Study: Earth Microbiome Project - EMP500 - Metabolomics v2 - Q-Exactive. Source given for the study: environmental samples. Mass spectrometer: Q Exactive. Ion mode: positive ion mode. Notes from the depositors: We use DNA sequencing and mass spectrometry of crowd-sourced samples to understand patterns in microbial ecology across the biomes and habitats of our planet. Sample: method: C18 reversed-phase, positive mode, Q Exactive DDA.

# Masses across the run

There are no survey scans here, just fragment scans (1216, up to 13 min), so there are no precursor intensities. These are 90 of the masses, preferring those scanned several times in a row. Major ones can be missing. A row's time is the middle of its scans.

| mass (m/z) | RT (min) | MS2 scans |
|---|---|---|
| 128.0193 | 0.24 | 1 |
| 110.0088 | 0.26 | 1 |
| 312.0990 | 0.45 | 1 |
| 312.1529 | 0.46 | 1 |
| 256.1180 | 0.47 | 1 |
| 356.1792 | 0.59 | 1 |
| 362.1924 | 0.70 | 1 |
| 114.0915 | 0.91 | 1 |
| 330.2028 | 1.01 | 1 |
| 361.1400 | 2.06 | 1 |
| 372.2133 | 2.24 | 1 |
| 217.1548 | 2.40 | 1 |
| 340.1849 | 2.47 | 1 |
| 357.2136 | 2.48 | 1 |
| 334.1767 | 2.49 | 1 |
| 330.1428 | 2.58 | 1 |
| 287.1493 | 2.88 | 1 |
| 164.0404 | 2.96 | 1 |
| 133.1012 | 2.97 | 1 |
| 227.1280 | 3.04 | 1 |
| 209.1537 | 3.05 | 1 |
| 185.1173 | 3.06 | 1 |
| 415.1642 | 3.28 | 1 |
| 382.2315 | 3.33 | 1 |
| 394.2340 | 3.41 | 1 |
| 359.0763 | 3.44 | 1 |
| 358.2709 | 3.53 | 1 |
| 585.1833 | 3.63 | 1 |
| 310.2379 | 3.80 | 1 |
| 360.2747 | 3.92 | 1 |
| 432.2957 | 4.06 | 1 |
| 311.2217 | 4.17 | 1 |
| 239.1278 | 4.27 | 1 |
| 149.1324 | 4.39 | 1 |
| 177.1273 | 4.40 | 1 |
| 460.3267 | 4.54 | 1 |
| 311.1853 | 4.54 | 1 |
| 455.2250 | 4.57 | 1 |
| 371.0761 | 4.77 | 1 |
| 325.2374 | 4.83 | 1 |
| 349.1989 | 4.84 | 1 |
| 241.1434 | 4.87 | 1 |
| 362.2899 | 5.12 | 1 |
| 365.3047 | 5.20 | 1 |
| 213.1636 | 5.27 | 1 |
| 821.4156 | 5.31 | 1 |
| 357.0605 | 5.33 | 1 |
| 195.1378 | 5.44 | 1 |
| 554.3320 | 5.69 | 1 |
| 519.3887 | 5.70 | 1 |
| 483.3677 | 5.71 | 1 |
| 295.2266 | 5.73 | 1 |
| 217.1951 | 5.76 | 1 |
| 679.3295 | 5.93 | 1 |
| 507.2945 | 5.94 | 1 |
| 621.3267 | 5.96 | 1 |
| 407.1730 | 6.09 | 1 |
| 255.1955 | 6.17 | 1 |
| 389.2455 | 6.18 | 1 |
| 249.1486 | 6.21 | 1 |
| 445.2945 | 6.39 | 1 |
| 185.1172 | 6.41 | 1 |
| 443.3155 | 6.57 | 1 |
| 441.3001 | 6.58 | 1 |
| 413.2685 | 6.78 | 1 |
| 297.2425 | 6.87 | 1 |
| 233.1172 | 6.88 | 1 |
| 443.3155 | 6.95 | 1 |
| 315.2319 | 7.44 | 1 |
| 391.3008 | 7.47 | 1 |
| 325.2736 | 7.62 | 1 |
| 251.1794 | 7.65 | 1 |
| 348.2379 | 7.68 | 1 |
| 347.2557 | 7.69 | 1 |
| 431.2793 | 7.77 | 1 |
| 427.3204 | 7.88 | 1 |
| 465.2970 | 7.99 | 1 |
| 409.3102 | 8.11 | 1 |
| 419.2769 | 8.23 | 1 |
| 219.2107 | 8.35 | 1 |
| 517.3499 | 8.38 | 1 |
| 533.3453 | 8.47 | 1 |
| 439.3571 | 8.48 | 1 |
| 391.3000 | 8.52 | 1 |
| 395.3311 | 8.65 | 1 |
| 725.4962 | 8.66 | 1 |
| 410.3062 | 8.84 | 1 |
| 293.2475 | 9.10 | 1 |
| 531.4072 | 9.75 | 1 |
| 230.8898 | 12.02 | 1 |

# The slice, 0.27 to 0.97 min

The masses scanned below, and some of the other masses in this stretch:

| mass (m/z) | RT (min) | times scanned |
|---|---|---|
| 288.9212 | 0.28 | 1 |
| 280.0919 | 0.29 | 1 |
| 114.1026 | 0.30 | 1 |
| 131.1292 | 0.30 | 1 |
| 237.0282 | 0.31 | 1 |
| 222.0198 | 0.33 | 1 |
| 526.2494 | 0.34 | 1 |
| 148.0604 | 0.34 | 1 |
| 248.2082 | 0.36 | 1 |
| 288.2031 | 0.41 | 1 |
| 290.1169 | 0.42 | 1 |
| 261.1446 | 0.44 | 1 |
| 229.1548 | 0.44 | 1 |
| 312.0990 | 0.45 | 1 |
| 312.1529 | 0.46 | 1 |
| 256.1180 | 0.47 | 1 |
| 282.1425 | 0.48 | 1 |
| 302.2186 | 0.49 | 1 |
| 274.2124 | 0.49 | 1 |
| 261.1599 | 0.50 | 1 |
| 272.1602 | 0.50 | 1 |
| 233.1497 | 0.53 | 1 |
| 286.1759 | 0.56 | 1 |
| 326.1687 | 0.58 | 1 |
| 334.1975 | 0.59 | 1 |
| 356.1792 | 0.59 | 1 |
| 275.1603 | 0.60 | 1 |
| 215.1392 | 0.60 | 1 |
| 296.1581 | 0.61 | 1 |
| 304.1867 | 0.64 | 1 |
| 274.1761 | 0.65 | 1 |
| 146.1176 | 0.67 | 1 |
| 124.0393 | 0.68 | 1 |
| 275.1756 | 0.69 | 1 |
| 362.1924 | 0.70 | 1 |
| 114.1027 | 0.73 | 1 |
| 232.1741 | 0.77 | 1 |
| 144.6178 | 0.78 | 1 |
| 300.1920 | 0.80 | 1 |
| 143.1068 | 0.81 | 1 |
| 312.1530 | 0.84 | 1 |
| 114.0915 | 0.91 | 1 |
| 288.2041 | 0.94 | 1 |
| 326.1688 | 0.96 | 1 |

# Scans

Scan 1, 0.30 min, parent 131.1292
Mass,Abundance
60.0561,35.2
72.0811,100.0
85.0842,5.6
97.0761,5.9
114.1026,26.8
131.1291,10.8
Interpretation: Ion formula C5H15N4+; adduct and structure open. (p = 1.00). Likely class: Organonitrogen compounds.
Peaks: 72.0811: C4H10N+ | 114.1026: C5H12N3+ | 131.1291: C5H15N4+ (precursor)

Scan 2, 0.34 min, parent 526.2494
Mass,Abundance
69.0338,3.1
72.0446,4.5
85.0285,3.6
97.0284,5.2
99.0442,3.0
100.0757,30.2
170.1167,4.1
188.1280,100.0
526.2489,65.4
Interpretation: Best ion formula, uncertain: C22H40NO13+. (p = 0.67).
Peaks: 72.0446: C3H6NO+ | 97.0284: C5H5O2+ | 100.0757: C5H10NO+ | 170.1167: C9H16NO2+ | 188.1280: C9H18NO3+ | 526.2489: C22H40NO13+ (precursor)

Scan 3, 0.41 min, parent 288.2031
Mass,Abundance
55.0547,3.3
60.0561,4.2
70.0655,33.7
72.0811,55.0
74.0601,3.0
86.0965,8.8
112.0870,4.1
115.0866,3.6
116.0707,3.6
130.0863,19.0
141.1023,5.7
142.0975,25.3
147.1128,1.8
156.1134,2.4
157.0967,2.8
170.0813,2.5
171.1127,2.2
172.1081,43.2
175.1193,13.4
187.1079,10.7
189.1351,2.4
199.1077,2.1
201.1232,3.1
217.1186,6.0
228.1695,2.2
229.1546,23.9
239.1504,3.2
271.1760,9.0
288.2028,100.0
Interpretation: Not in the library, but it fragments like Valylarginine (CC(C)C(N)C(=O)NC(CCCN=C(N)N)C(=O)O) offset by +14.0157 = +CH2. Formula C12H25N5O3, [M+H]+. The formula is firmer than the structure.
Peaks: 55.0547: C4H7+ | 70.0655: C4H8N+ | 72.0811: C4H10N+ | 86.0965: C5H12N+ | 112.0870: C5H10N3+ | 115.0866: C5H11N2O+ | 116.0707: C5H10NO2+ | 130.0863: C6H12NO2+ | 141.1023: C7H13N2O+ | 142.0975: C6H12N3O+ | 156.1134: C7H14N3O+ | 172.1081: C7H14N3O2+ | 175.1193: C6H15N4O2+ | 189.1351: C7H17N4O2+ | 229.1546: C11H21N2O3+ | 239.1504: C11H19N4O2+ | 271.1760: C12H23N4O3+ | 288.2028: C12H26N5O3+ (precursor)

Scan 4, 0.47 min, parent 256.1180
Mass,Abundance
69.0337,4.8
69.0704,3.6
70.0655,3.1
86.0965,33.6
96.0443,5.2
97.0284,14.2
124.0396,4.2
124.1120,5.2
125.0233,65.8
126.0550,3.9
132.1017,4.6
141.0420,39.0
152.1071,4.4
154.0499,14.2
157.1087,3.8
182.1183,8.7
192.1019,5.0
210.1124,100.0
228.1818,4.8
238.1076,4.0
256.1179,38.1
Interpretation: C12H18NO5+; most likely C12H17NO5 as [M+H]+. No structure assigned. (p = 0.93). Likely class: Carboxylic acids and derivatives.
Peaks: 69.0337: C4H5O+ | 86.0965: C5H12N+ | 96.0443: C5H6NO+ | 97.0284: C5H5O2+ | 124.0396: C6H6NO2+ | 124.1120: C8H14N+ | 125.0233: C6H5O3+ | 132.1017: C6H14NO2+ | 141.0420: C6H7NO3+• | 152.1071: C9H14NO+ | 154.0499: C7H8NO3+ | 182.1183: C10H16NO2+ | 192.1019: C11H14NO2+ | 210.1124: C11H16NO3+ | 238.1076: C12H16NO4+ | 256.1179: C12H18NO5+ (precursor)

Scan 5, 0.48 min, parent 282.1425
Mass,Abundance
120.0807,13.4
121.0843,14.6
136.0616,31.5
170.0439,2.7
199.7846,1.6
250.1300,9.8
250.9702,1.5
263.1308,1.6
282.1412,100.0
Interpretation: C11H21N3NaO4+; most likely C11H21N3O4 as [M+Na]+. No structure assigned. (p = 0.93). Likely class: Carboxylic acids and derivatives. Another ion of the same compound would help confirm this.
Peaks: 120.0807: C8H10N+ | 170.0439: C7H8NO4+ | 282.1412: C11H21N3NaO4+ (precursor)

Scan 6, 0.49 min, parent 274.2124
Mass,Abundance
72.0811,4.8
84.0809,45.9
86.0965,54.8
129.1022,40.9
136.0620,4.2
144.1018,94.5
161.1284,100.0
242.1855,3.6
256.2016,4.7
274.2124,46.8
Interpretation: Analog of isoleucyl-lysine (CCC(C)C(N)C(=O)NC(CCCCN)C(=O)O); mass difference +14.0157, +CH2. That gives C13H27N3O3 ([M+H]+). Suggests one more CH2 (methylated form or homolog). Treat the relationship as a lead only.
Peaks: 72.0811: C4H10N+ | 84.0809: C5H10N+ | 86.0965: C5H12N+ | 129.1022: C6H13N2O+ | 144.1018: C7H14NO2+ | 161.1284: C7H17N2O2+ | 242.1855: C12H24N3O2+ | 256.2016: C13H26N3O2+ | 274.2124: C13H28N3O3+ (precursor)

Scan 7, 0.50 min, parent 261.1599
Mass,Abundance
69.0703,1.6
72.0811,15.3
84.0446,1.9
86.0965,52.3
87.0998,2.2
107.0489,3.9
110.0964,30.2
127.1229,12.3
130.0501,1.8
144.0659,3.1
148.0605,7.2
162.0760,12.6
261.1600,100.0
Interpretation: Ion formula C15H21N2O2+; adduct and structure open. (p = 1.00). Likely class: Benzene and substituted derivatives.
Peaks: 72.0811: C4H10N+ | 86.0965: C5H12N+ | 107.0489: C7H7O+ | 110.0964: C7H12N+ | 127.1229: C7H15N2+ | 261.1600: C15H21N2O2+ (precursor)

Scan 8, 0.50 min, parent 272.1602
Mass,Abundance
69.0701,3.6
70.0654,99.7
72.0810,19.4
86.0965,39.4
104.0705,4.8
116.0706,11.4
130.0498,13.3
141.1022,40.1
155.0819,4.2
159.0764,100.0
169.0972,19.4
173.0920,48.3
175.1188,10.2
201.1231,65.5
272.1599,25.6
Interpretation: C12H22N3O4+; most likely C12H21N3O4 as [M+H]+. No structure assigned. (p = 0.97).
Peaks: 70.0654: C4H8N+ | 72.0810: C4H10N+ | 86.0965: C5H12N+ | 104.0705: C4H10NO2+ | 116.0706: C5H10NO2+ | 130.0498: C5H8NO3+ | 141.1022: C7H13N2O+ | 155.0819: C7H11N2O2+ | 159.0764: C6H11N2O3+ | 169.0972: C8H13N2O2+ | 173.0920: C7H13N2O3+ | 201.1231: C9H17N2O3+ | 272.1599: C12H22N3O4+ (precursor)

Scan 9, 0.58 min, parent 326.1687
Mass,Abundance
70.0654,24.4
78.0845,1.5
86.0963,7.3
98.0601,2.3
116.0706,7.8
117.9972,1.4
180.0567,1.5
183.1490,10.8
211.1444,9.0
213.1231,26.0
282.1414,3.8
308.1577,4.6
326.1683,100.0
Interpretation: C13H25N3NaO5+; most likely C13H25N3O5 as [M+Na]+. No structure assigned. Another ion of the same compound would help confirm this. (p = 0.93).
Peaks: 70.0654: C4H8N+ | 86.0963: C5H12N+ | 98.0601: C5H8NO+ | 116.0706: C5H10NO2+ | 183.1490: C10H19N2O+ | 211.1444: C11H19N2O2+ | 213.1231: C10H17N2O3+ | 282.1414: C11H21N3NaO4+ | 308.1577: C13H23N3NaO4+ | 326.1683: C13H25N3NaO5+ (precursor)

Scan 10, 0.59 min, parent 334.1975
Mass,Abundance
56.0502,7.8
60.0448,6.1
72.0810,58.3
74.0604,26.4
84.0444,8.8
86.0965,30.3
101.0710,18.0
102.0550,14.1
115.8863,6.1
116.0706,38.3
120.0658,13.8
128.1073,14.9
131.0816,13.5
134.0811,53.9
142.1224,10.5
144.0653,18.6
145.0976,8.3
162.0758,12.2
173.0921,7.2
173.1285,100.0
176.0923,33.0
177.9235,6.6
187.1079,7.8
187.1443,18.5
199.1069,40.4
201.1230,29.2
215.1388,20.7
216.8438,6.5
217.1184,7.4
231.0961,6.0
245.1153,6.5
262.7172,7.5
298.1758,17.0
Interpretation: C14H28N3O6+; most likely C14H27N3O6 as [M+H]+. No structure assigned. (p = 0.98).
Peaks: 56.0502: C3H6N+ | 60.0448: C2H6NO+ | 72.0810: C4H10N+ | 74.0604: C3H8NO+ | 84.0444: C4H6NO+ | 86.0965: C5H12N+ | 101.0710: C4H9N2O+ | 102.0550: C4H8NO2+ | 116.0706: C5H10NO2+ | 120.0658: C4H10NO3+ | 128.1073: C7H14NO+ | 134.0811: C5H12NO3+ | 142.1224: C8H16NO+ | 144.0653: C6H10NO3+ | 162.0758: C6H12NO4+ | 173.0921: C7H13N2O3+ | 173.1285: C8H17N2O2+ | 176.0923: C7H14NO4+ | 187.1079: C8H15N2O3+ | 187.1443: C9H19N2O2+ | 199.1069: C9H15N2O3+ | 201.1230: C9H17N2O3+ | 215.1388: C10H19N2O3+ | 217.1184: C9H17N2O4+ | 298.1758: C14H24N3O4+

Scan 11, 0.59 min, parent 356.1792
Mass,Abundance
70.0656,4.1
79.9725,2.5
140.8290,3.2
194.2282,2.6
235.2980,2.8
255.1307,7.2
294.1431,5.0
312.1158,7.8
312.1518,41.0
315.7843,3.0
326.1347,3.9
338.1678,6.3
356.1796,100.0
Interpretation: Elutes with scan 10, and the two masses fit one molecule, C14H27N3O6, as [M+H]+ there and [M+Na]+ here. That would make the ion C14H27N3NaO6+.

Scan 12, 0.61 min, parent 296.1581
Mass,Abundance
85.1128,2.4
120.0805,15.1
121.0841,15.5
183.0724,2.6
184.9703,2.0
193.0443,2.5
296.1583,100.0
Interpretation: C12H23N3NaO4+; most likely C12H23N3O4 as [M+Na]+. No structure assigned. (p = 0.93). Likely class: Polypeptides. Another ion of the same compound would help confirm this.
Peaks: 120.0805: C8H10N+ | 296.1583: C12H23N3NaO4+ (precursor)

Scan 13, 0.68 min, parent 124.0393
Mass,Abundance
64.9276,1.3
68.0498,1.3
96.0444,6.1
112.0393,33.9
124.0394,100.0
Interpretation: Ion formula C6H6NO2+; adduct and structure open. (p = 0.98).
Peaks: 96.0444: C5H6NO+ | 124.0394: C6H6NO2+ (precursor)

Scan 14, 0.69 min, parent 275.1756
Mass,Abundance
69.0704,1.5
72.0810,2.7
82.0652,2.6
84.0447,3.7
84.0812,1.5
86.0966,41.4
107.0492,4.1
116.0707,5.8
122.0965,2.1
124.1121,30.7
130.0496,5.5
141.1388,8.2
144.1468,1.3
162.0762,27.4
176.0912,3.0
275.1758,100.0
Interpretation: C16H23N2O2+; most likely C16H22N2O2 as [M+H]+. No structure assigned. (p = 0.95).
Peaks: 72.0810: C4H10N+ | 82.0652: C5H8N+ | 84.0447: C4H6NO+ | 86.0966: C5H12N+ | 107.0492: C7H7O+ | 116.0707: C5H10NO2+ | 122.0965: C8H12N+ | 124.1121: C8H14N+ | 141.1388: C8H17N2+ | 275.1758: C16H23N2O2+ (precursor)

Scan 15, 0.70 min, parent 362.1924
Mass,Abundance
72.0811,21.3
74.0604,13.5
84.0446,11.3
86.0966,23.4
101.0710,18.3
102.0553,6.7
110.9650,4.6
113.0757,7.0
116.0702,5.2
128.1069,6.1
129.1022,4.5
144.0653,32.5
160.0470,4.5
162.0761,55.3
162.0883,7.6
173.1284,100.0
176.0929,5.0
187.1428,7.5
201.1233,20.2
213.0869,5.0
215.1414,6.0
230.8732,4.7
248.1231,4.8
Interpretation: C15H28N3O7+; most likely C15H27N3O7 as [M+H]+. No structure assigned. (p = 0.98).
Peaks: 72.0811: C4H10N+ | 74.0604: C3H8NO+ | 84.0446: C4H6NO+ | 86.0966: C5H12N+ | 101.0710: C4H9N2O+ | 102.0553: C4H8NO2+ | 116.0702: C5H10NO2+ | 128.1069: C7H14NO+ | 129.1022: C6H13N2O+ | 144.0653: C6H10NO3+ | 162.0761: C6H12NO4+ | 173.1284: C8H17N2O2+ | 201.1233: C9H17N2O3+ | 213.0869: C9H13N2O4+ | 248.1231: C9H18N3O5+

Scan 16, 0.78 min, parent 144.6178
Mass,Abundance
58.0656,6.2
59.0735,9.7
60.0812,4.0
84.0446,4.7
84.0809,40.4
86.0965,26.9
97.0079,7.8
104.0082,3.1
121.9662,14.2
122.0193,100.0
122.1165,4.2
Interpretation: No formula scored well. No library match.

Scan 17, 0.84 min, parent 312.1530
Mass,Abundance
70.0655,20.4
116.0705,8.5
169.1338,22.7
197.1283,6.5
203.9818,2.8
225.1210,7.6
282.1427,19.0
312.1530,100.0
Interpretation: C12H23N3NaO5+; most likely C12H23N3O5 as [M+Na]+. No structure assigned. Another ion of the same compound would help confirm this. (p = 0.88).
Peaks: 70.0655: C4H8N+ | 116.0705: C5H10NO2+ | 169.1338: C9H17N2O+ | 197.1283: C10H17N2O2+ | 225.1210: C9H18N2NaO3+ | 282.1427: C11H21N3NaO4+ | 312.1530: C12H23N3NaO5+ (precursor)

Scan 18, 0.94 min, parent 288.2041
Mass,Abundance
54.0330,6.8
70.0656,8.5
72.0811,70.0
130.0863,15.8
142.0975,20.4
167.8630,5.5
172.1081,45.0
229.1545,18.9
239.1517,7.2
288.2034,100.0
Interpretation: C12H26N5O3+; most likely C12H25N5O3 as [M+H]+. No structure assigned. (p = 0.94). Likely class: Carboxylic acids and derivatives.
Peaks: 54.0330: C3H4N+ | 70.0656: C4H8N+ | 72.0811: C4H10N+ | 130.0863: C6H12NO2+ | 142.0975: C6H12N3O+ | 172.1081: C7H14N3O2+ | 229.1545: C11H21N2O3+ | 288.2034: C12H26N5O3+ (precursor)

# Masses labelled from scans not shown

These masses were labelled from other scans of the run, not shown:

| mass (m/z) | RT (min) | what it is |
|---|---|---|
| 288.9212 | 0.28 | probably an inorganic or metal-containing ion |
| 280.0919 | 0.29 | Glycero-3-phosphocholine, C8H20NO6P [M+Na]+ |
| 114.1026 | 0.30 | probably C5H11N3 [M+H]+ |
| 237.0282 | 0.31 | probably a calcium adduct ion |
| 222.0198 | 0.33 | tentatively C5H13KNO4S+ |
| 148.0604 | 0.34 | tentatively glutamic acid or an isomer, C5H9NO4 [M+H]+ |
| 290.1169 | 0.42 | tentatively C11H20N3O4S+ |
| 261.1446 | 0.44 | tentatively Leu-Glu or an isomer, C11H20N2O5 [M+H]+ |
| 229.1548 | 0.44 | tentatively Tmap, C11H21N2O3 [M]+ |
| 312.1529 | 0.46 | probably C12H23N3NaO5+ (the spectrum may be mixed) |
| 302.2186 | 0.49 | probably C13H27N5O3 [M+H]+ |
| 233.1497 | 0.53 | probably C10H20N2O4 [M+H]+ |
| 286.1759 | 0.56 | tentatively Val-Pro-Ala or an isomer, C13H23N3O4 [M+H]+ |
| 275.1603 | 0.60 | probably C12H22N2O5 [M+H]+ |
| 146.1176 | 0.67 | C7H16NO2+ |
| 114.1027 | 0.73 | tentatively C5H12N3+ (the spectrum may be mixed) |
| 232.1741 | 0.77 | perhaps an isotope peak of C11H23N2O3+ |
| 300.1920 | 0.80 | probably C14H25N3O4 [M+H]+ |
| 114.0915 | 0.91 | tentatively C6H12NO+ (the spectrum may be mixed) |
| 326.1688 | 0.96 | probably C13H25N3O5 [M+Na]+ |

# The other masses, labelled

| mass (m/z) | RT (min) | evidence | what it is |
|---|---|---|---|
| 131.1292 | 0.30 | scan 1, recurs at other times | C5H15N4+ (perhaps background, or a peak's tail) |
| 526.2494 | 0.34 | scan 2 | tentatively C22H40NO13+ |
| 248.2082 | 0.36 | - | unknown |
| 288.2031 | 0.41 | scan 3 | probably C12H25N5O3 [M+H]+ |
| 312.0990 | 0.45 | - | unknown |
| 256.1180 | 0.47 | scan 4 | probably C12H17NO5 [M+H]+ |
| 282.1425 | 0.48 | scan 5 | probably C11H21N3O4 [M+Na]+ |
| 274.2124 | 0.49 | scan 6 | probably C13H27N3O3 [M+H]+ |
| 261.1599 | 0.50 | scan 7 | C15H21N2O2+ |
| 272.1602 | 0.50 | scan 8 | probably C12H21N3O4 [M+H]+ |
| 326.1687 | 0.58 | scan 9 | probably C13H25N3O5 [M+Na]+ |
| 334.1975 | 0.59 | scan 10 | probably C14H27N3O6 [M+H]+ |
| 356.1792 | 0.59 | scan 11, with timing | probably [M+Na]+ of the molecule that gives 334.1975 (C14H27N3O6) |
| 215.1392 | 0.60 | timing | probably [M+H-H2O]+ of the molecule that gives 233.1497 (C10H20N2O4) |
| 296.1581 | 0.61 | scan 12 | probably C12H23N3O4 [M+Na]+ |
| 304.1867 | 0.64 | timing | probably [M+H]+ of the molecule that gives 326.1687 (C13H25N3O5) |
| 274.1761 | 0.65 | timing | probably [M+H]+ of the molecule that gives 296.1581 (C12H23N3O4) |
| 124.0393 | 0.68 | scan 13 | C6H6NO2+ |
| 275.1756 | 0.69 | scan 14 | probably C16H22N2O2 [M+H]+ |
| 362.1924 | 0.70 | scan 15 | probably C15H27N3O7 [M+H]+ |
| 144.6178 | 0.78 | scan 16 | unknown |
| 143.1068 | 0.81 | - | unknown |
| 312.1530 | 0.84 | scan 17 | probably C12H23N3O5 [M+Na]+ |
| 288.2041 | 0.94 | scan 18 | probably C12H25N5O3 [M+H]+ |

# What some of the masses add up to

- At 0.53 min, 2 masses probably come from one molecule, C10H20N2O4: 233.1497 [M+H]+ and 215.1392 [M+H-H2O]+.
- At 0.58 min, 2 masses probably come from one molecule, C13H25N3O5: 326.1687 [M+Na]+ and 304.1867 [M+H]+.
- At 0.59 min, 2 masses probably come from one molecule, C14H27N3O6: 334.1975 [M+H]+ and 356.1792 [M+Na]+.
- At 0.61 min, 2 masses probably come from one molecule, C12H23N3O4: 296.1581 [M+Na]+ and 274.1761 [M+H]+.